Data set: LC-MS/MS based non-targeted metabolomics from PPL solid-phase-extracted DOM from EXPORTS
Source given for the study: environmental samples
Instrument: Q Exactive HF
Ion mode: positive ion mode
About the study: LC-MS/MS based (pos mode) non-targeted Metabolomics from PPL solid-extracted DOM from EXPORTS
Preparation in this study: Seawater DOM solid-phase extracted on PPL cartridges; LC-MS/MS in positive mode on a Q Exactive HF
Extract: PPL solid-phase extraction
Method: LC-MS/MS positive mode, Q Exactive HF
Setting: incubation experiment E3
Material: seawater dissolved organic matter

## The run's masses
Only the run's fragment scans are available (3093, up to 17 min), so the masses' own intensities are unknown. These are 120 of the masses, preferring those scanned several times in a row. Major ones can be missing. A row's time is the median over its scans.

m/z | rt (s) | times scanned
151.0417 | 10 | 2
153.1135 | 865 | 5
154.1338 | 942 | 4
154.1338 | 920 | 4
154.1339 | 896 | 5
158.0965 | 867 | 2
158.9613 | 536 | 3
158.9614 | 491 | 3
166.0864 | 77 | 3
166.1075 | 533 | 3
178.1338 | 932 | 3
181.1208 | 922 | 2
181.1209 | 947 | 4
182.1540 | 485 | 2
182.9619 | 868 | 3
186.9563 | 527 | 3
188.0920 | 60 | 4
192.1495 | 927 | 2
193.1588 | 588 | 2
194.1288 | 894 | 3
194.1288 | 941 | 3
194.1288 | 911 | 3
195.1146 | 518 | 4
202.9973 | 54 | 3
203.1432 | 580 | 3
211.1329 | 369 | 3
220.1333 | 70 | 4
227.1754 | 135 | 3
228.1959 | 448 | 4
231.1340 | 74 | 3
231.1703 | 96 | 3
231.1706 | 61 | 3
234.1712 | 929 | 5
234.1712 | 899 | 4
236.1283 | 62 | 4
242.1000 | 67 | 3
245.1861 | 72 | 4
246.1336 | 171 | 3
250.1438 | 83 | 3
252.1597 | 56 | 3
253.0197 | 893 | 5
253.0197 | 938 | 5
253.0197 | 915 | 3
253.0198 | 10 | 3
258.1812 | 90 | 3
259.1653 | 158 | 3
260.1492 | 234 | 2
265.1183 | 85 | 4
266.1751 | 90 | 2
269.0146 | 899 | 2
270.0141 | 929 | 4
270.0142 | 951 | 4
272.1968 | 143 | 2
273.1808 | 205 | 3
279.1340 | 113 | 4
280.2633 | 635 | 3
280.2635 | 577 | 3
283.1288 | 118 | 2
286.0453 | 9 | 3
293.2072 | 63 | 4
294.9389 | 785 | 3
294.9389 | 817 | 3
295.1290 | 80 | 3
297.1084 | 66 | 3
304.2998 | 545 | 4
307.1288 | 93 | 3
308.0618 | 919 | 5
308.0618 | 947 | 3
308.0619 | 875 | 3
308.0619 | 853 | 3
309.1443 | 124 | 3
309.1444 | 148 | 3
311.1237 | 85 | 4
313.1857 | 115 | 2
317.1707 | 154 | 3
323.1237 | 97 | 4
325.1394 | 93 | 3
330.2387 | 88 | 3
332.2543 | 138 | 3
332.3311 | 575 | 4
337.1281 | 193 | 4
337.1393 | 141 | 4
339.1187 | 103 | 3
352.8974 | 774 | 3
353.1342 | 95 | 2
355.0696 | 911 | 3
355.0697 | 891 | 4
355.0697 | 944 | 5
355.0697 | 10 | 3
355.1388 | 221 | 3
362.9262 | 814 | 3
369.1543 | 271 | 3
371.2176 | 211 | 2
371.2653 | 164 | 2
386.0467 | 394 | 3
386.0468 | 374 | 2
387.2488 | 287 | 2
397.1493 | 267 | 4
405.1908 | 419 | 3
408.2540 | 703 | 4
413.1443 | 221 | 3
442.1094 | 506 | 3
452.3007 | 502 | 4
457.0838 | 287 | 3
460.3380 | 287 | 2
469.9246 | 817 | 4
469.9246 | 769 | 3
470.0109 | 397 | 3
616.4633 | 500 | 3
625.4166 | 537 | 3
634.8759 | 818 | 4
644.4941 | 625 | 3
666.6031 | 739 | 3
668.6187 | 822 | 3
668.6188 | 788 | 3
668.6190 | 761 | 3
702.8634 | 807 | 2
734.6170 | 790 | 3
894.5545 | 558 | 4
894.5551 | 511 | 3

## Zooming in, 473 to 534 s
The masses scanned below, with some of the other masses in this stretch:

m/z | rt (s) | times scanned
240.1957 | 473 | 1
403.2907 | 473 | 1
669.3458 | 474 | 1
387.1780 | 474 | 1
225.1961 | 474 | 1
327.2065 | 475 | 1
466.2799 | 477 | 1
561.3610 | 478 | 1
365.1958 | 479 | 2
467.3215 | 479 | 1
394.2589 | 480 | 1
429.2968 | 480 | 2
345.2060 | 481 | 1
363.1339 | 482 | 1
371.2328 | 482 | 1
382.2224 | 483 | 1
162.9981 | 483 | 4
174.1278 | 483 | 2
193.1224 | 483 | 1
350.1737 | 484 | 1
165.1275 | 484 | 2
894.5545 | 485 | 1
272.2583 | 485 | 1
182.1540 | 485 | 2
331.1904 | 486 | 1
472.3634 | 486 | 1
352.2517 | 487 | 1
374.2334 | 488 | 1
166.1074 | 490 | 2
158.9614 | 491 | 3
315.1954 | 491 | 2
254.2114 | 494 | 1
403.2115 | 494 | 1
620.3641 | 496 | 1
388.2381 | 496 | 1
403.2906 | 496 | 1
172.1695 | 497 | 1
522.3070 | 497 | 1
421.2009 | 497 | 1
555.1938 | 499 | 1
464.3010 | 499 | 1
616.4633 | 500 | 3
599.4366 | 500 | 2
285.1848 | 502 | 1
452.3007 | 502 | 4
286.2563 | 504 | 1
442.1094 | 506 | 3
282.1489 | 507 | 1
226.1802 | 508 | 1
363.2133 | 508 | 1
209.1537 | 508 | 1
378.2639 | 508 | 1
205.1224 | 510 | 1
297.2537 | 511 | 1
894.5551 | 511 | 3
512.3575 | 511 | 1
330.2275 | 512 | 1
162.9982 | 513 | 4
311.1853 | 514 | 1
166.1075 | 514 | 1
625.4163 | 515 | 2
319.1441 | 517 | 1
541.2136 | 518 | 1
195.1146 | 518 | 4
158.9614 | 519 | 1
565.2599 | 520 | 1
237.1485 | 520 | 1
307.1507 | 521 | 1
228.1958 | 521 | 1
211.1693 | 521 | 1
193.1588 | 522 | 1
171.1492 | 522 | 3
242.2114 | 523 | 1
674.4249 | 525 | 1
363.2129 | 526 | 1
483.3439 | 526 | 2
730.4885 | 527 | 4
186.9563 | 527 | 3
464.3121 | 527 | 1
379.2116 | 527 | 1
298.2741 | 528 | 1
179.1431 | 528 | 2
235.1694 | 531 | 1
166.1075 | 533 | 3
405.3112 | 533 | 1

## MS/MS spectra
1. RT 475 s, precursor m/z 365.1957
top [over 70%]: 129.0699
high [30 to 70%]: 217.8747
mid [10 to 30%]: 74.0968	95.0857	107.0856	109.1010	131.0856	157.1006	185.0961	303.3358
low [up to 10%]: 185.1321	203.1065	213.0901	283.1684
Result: Assigned ions: 185.0961 C13H13O+, 129.0699 C10H9+. Ion formula C20H29O6+; adduct and structure open.

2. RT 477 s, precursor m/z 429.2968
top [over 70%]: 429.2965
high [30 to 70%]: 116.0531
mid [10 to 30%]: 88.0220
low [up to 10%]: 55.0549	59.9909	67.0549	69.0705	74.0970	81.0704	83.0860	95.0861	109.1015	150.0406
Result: Fragments with one fitting formula: 74.0970 C4H12N+. Tentative formulas, best first: C23H45N2OS2+, score 0.14.

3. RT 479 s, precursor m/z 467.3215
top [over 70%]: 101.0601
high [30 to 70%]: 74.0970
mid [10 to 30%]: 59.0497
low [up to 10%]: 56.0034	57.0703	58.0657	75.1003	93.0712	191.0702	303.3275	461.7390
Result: Ion formula C23H47O9+; adduct and structure open. This ion alone may not settle the call.

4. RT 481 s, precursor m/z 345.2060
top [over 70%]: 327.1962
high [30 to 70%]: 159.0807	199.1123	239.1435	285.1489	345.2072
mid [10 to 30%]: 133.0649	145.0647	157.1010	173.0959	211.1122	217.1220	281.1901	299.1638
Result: Neutral losses: H2O to 327.1962, C2H6O to 299.1638, CH2O2 + H2O to 281.1901. Assigned product ions: 327.1962 C21H27O3+, 199.1123 C14H15O+. C21H29O4+; most likely C21H28O4 as [M+H]+. No structure assigned.
Ranked candidates for C21H28O4 [M+H]+:
Methyl 15-hydroxy-7-oxodehydroabietate, COC(=O)C1(C)CCCC2(C)c3ccc(C(C)(C)O)cc3C(=O)CC12, p=0.08
CC(C)c1cc2c(cc1C(=O)O)C1(C)CCCC(C)(C(=O)O)C1CC2, p=0.07
CC12CCC3c4ccc(O)cc4CCC3C1C(CCC(=O)O)CC2O, p=0.04
CCC(C)(O)c1ccc2c(c1)C(=O)CC1C(C)(C(=O)O)CCCC21C (in silico), p=0.03
none of these, p=0.78

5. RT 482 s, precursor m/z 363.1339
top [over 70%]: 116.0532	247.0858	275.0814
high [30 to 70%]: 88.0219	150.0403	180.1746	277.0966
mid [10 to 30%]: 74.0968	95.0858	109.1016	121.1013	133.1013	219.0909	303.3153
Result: Ion formula probably C21H19N2O4+.

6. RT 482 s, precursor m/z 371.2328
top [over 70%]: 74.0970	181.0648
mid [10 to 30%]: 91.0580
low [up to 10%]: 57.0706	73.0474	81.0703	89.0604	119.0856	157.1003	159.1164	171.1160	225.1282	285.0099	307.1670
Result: Assigned product ions: 181.0648 C13H9O+, 81.0703 C6H9+, 74.0970 C4H12N+, 57.0706 C4H9+. Ion formula probably C22H31N2O3+.

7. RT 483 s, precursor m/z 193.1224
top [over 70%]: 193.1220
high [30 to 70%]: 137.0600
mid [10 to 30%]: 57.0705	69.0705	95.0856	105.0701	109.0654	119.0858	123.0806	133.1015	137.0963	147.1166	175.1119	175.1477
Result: Neutral losses: H2O to 175.1119, CH2O2 to 147.1166, C4H8 to 137.0600, C2H4O2 to 133.1015. Fragments: 147.1166 C11H15+, 137.0600 C8H9O2+, 133.1015 C10H13+, 119.0858 C9H11+. C12H17O2+; most likely C12H16O2 as [M+H]+. No structure assigned.

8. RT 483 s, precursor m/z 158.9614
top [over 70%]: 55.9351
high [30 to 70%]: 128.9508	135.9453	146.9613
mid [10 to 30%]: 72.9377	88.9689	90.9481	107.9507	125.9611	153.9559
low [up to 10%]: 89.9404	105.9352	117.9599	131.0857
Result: Likely salt cluster ion.

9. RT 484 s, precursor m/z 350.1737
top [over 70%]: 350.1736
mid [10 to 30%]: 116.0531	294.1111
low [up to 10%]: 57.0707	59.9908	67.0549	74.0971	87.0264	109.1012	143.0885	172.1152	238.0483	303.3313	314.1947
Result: Neutral losses: C4H8 to 294.1111. Fragments with one fitting formula: 109.1012 C8H13+, 74.0971 C4H12N+.

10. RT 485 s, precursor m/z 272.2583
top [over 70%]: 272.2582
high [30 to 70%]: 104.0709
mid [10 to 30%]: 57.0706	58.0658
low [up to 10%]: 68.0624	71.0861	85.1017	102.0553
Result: Peaks explained: 104.0709 C4H10NO2+, 58.0658 C3H8N+. Likely 2-(Dodecyldimethylammonio)acetate, CCCCCCCCCCCC[N+](C)(C)CC(=O)[O-] or a close isomer (C16H33NO2, [M+H]+). Likely class: Carboxylic acids and derivatives.

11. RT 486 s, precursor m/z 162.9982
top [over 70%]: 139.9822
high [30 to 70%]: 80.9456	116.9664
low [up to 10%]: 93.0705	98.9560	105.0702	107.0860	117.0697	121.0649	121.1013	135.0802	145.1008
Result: Likely inorganic or metal-containing ion.

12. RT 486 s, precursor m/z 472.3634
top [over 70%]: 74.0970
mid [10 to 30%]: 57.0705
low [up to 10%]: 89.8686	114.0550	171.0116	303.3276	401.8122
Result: Tentative formulas, best first: C26H50NO6+, score 0.71. The first would be C26H49NO6 as [M+H]+. Under C26H50NO6+: assigned product ions: 114.0550 C5H8NO2+, 74.0970 C4H12N+, 57.0705 C4H9+.

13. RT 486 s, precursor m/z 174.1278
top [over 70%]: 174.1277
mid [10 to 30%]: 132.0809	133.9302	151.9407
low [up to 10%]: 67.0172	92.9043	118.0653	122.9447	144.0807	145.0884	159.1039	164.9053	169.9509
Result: Neutral losses: C3H6 to 132.0809, C4H8 to 118.0653. Assigned product ions: 144.0807 C10H10N+, 132.0809 C9H10N+, 118.0653 C8H8N+. Likely 2,2,4-Trimethyl-1,2-dihydroquinoline, CC1=CC(C)(C)Nc2ccccc21 (C12H15N, [M+H]+).
Ranked candidates for C12H15N [M+H]+:
2,2,4-Trimethyl-1,2-dihydroquinoline, CC1=CC(C)(C)Nc2ccccc21, p=0.81
none of these, p=0.19

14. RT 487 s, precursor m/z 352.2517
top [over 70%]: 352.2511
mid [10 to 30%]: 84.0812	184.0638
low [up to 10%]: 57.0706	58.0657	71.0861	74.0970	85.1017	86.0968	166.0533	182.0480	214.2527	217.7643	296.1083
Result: Peaks explained: 184.0638 C5H14NO4S+, 166.0533 C5H12NO3S+, 84.0812 C5H10N+, 57.0706 C4H9+. Ion formula C17H38NO4S+; adduct and structure open.

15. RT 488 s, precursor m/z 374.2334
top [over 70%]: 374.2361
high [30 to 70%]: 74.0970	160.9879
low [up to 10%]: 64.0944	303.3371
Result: Ion formula C17H37NNaO4S+; adduct and structure open. This ion alone may not settle the call.

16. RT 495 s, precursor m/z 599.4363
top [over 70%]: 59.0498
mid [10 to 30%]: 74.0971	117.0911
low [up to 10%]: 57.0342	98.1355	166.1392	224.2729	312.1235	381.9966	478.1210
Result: Peaks explained: 117.0911 C6H13O2+, 59.0498 C3H7O+. Likely PPG (10), CC(O)COC(C)COC(C)COC(C)COC(C)COC(C)COC(C)COC(C)COC(C)COC(C)CO or a close isomer (C30H62O11, [M+H]+). Likely class: Organooxygen compounds.
Ranked candidates for C30H62O11 [M+H]+:
PPG (10), CC(O)COC(C)COC(C)COC(C)COC(C)COC(C)COC(C)COC(C)COC(C)COC(C)CO, p=0.45
CC(O)COC(C)COC(C)COC(C)COC(C)COCC(C)OCC(C)OCC(C)OCC(C)OCC(C)O, p=0.11
none of these, p=0.44

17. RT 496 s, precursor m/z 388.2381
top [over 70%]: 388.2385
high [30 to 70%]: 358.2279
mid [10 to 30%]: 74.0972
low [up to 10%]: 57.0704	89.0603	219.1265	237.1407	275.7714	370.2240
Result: Neutral losses: CH2O to 358.2279. Fragments with one fitting formula: 57.0704 C4H9+.

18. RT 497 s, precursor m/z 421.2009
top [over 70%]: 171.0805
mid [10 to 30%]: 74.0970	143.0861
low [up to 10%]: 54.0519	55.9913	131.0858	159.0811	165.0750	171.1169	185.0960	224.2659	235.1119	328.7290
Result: Fragments with one fitting formula: 171.0805 C12H11O+, 143.0861 C11H11+, 131.0858 C10H11+, 74.0970 C4H12N+.

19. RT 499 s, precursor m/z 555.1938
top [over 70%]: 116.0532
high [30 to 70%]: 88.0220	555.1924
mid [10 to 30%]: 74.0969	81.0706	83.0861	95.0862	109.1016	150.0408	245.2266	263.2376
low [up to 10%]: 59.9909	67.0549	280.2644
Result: Fragments with one fitting formula: 109.1016 C8H13+, 95.0862 C7H11+, 83.0861 C6H11+, 74.0969 C4H12N+.

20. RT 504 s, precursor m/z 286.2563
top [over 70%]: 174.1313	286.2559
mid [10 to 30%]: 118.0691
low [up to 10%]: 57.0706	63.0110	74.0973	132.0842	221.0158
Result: Fragments: 174.1313 C9H20NS+, 118.0691 C5H12NS+. Ion formula C17H36NS+; adduct and structure open.

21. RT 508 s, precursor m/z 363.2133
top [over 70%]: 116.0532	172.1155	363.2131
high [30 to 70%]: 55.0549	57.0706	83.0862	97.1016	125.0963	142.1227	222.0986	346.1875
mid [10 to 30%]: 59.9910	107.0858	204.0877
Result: Neutral losses: NH3 to 346.1875. Tentative formulas, best first: C17H35N2O2S2+, score 0.75. The first would be C17H34N2O2S2 as [M+H]+. Under C17H35N2O2S2+: fragment formulas: 172.1155 C9H18NS+, 116.0532 C5H10NS+, 97.1016 C7H13+.

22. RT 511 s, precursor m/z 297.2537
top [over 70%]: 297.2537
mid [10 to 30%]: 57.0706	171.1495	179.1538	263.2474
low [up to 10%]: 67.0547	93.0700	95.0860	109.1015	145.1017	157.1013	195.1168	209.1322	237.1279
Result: Fragments with one fitting formula: 171.1495 C9H19N2O+, 109.1015 C8H13+, 95.0860 C7H11+, 93.0700 C7H9+, 67.0547 C5H7+.

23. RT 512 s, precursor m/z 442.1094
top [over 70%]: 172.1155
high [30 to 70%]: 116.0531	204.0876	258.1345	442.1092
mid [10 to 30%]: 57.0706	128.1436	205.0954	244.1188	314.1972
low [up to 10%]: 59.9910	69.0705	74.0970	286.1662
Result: Fragments with one fitting formula: 128.1436 C8H18N+, 74.0970 C4H12N+, 69.0705 C5H9+.

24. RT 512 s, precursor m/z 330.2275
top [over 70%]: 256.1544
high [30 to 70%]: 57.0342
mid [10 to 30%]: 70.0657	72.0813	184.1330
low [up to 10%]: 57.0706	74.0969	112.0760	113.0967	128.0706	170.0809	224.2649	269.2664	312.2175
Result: Assigned product ions: 256.1544 C13H22NO4+, 184.1330 C10H18NO2+, 74.0969 C4H12N+, 72.0813 C4H10N+, 70.0657 C4H8N+, 57.0342 C3H5O+. C17H32NO5+; most likely C17H31NO5 as [M+H]+. No structure assigned.
Ranked candidates for C17H31NO5 [M+H]+:
CC(C)(C)OC(=O)N1CCCC(C(=O)OC(C)(C)C(C)(C)O)C1 (in silico), p=0.14
none of these, p=0.86

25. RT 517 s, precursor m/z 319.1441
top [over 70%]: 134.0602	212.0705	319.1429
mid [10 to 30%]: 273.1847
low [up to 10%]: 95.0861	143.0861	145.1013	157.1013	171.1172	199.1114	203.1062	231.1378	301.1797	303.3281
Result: Fragments with one fitting formula: 171.1172 C13H15+, 157.1013 C12H13+, 145.1013 C11H13+, 143.0861 C11H11+, 95.0861 C7H11+.

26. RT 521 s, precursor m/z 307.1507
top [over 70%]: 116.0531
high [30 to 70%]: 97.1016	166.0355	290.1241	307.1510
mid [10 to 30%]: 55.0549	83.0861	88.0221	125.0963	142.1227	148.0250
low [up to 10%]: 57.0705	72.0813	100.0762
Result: Neutral losses: NH3 to 290.1241. Tentative formulas, best first: C13H27N2O2S2+, score 0.80. The first would be C13H26N2O2S2 as [M+H]+. Under C13H27N2O2S2+: fragment formulas: 290.1241 C13H24NO2S2+, 166.0355 C5H12NOS2+, 116.0531 C5H10NS+, 97.1016 C7H13+.

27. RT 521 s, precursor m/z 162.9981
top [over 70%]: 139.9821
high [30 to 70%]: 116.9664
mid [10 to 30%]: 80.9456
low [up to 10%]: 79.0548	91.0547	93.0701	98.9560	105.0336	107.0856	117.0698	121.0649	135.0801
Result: Likely inorganic or metal-containing ion.

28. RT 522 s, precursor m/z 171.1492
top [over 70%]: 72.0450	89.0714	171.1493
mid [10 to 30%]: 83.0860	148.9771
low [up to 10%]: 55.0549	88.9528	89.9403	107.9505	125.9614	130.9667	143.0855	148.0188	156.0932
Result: Fragments: 89.0714 C3H9N2O+, 83.0860 C6H11+, 72.0450 C3H6NO+, 55.0549 C4H7+. C9H19N2O+; most likely C9H18N2O as [M+H]+. No structure assigned.
Ranked candidates for C9H18N2O [M+H]+:
3-Cyclohexyl-1,1-dimethylurea, CN(C)C(=O)NC1CCCCC1, p=0.50
none of these, p=0.50

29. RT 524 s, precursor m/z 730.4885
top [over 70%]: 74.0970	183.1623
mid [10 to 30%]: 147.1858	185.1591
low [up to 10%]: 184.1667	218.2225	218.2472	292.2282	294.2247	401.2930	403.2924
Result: Fragments with one fitting formula: 74.0970 C4H12N+. Tentative formulas, best first: C42H68NO9+, score 0.45.

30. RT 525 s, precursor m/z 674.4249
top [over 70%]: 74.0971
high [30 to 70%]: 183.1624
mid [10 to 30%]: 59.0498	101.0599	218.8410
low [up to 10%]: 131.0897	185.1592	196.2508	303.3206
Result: Fragments with one fitting formula: 101.0599 C5H9O2+, 74.0971 C4H12N+, 59.0498 C3H7O+. Tentative formulas, best first: C38H60NO9+, score 0.11.

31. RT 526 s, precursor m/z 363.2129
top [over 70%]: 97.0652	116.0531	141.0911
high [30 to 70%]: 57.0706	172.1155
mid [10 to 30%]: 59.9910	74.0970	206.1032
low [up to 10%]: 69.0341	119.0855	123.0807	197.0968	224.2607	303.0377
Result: Fragments with one fitting formula: 141.0911 C8H13O2+, 123.0807 C8H11O+, 119.0855 C9H11+, 97.0652 C6H9O+, 74.0970 C4H12N+. Tentative formulas, best first: C17H35N2O2S2+, score 0.61. The first would be C17H34N2O2S2 as [M+H]+.

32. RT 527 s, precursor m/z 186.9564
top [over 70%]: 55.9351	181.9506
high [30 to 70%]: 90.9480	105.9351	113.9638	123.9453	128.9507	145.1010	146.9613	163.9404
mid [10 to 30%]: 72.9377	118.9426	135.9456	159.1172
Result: Likely inorganic or metal-containing ion.

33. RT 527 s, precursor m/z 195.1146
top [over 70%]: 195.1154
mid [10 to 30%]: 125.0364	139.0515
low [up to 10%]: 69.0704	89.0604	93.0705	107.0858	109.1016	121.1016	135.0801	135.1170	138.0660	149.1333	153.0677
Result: Neutral losses: C3H6 to 153.0677, C4H8 to 139.0515. C8H20O3P+; most likely C8H19O3P as [M+H]+. No structure assigned.
Ranked candidates for C8H19O3P [M+H]+:
Octylphosphonic acid, CCCCCCCCP(=O)(O)O, p=0.15
none of these, p=0.85

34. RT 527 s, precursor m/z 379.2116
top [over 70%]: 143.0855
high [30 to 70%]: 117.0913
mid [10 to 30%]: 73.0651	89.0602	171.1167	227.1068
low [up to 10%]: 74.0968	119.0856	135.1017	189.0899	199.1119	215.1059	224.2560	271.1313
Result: Peaks explained: 171.1167 C13H15+, 143.0855 C11H11+, 117.0913 C6H13O2+, 73.0651 C4H9O+. Ion formula probably C21H31O6+.

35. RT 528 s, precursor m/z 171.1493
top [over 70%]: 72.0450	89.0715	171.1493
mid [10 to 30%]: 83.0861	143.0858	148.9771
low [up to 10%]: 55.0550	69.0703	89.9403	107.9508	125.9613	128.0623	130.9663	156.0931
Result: Assigned ions: 89.0715 C3H9N2O+, 83.0861 C6H11+, 72.0450 C3H6NO+, 55.0550 C4H7+. Tentatively 3-Cyclohexyl-1,1-dimethylurea, CN(C)C(=O)NC1CCCCC1 (C9H18N2O, [M+H]+).
Ranked candidates for C9H18N2O [M+H]+:
3-Cyclohexyl-1,1-dimethylurea, CN(C)C(=O)NC1CCCCC1, p=0.55
none of these, p=0.45

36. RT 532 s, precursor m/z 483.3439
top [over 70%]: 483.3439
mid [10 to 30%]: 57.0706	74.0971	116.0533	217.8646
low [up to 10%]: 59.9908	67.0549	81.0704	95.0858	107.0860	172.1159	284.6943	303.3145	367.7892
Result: Fragments with one fitting formula: 107.0860 C8H11+, 95.0858 C7H11+, 81.0704 C6H9+, 74.0971 C4H12N+.

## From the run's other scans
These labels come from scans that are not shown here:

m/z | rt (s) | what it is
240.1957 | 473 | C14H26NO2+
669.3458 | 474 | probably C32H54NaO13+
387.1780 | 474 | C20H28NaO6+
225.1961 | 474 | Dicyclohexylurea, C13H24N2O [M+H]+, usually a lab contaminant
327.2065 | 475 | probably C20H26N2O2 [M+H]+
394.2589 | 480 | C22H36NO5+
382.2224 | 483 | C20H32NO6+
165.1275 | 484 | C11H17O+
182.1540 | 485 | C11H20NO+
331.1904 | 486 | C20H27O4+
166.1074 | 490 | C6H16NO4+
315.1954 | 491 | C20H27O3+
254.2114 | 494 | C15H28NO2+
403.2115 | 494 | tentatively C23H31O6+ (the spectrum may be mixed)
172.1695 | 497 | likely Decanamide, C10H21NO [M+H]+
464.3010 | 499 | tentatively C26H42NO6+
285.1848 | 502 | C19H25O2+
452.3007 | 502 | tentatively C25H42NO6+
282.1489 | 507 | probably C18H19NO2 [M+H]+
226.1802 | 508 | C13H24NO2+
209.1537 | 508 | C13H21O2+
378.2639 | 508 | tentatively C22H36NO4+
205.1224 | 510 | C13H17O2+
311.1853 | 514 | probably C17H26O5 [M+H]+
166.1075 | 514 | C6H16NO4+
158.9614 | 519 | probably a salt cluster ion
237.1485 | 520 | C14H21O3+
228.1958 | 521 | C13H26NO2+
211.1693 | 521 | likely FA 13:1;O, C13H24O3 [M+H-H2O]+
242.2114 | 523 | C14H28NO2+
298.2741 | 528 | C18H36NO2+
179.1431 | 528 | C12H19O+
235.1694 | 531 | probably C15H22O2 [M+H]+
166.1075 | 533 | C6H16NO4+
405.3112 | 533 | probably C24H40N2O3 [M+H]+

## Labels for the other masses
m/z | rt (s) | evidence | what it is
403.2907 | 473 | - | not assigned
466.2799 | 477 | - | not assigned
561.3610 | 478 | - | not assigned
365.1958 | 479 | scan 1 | C20H29O6+
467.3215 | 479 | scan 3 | probably C23H47O9+
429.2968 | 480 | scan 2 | not assigned
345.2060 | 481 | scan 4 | probably C21H28O4 [M+H]+
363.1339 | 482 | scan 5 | tentatively C21H19N2O4+
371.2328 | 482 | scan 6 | tentatively C22H31N2O3+
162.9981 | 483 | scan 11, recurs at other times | probably an inorganic or metal-containing ion (perhaps background, or a peak's tail)
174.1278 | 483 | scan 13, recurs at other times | likely 2,2,4-Trimethyl-1,2-dihydroquinoline, C12H15N [M+H]+, usually a lab contaminant (perhaps background, or a peak's tail)
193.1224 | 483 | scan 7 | probably C12H16O2 [M+H]+
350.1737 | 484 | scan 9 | not assigned
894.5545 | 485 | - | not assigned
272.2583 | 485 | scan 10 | likely 2-(Dodecyldimethylammonio)acetate or an isomer, C16H33NO2 [M+H]+, usually a lab contaminant
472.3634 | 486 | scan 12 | not assigned
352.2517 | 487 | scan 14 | C17H38NO4S+
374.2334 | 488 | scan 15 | probably C17H37NNaO4S+
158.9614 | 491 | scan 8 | probably a salt cluster ion
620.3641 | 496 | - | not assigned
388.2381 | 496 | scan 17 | not assigned
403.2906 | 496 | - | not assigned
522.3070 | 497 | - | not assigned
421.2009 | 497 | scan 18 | not assigned
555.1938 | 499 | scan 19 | not assigned
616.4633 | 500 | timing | probably [M+NH4]+ of the molecule that gives 599.4366 (likely PPG (10) or an isomer), usually a lab contaminant
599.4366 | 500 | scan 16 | likely PPG (10) or an isomer, C30H62O11 [M+H]+, usually a lab contaminant
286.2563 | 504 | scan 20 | C17H36NS+
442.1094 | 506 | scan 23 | not assigned
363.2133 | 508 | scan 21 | not assigned
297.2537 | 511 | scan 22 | not assigned
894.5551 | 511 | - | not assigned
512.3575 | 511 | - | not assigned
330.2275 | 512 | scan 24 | probably C17H31NO5 [M+H]+
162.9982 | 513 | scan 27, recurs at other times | probably an inorganic or metal-containing ion (perhaps background, or a peak's tail)
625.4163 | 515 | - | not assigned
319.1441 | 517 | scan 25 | not assigned
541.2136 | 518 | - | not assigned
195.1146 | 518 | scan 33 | probably C8H19O3P [M+H]+
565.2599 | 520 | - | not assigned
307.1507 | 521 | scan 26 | not assigned
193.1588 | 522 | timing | probably [M+H-2H2O]+ of the molecule that gives 211.1693 (likely FA 13:1;O)
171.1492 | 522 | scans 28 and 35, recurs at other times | tentatively 3-Cyclohexyl-1,1-dimethylurea, C9H18N2O [M+H]+ (perhaps background, or a peak's tail)
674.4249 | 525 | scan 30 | not assigned
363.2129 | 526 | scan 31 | not assigned
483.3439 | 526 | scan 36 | not assigned
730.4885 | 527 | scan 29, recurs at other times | not assigned (perhaps background, or a peak's tail)
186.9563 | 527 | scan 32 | probably an inorganic or metal-containing ion
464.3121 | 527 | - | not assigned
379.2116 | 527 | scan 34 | tentatively C21H31O6+

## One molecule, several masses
- At 500 s, 2 masses probably come from one molecule, likely PPG (10) or an isomer (C30H62O11), usually a lab contaminant: 599.4366 [M+H]+ and 616.4633 [M+NH4]+.
- At 521 s, 2 masses probably come from one molecule, likely FA 13:1;O (C13H24O3): 211.1693 [M+H-H2O]+ and 193.1588 [M+H-2H2O]+.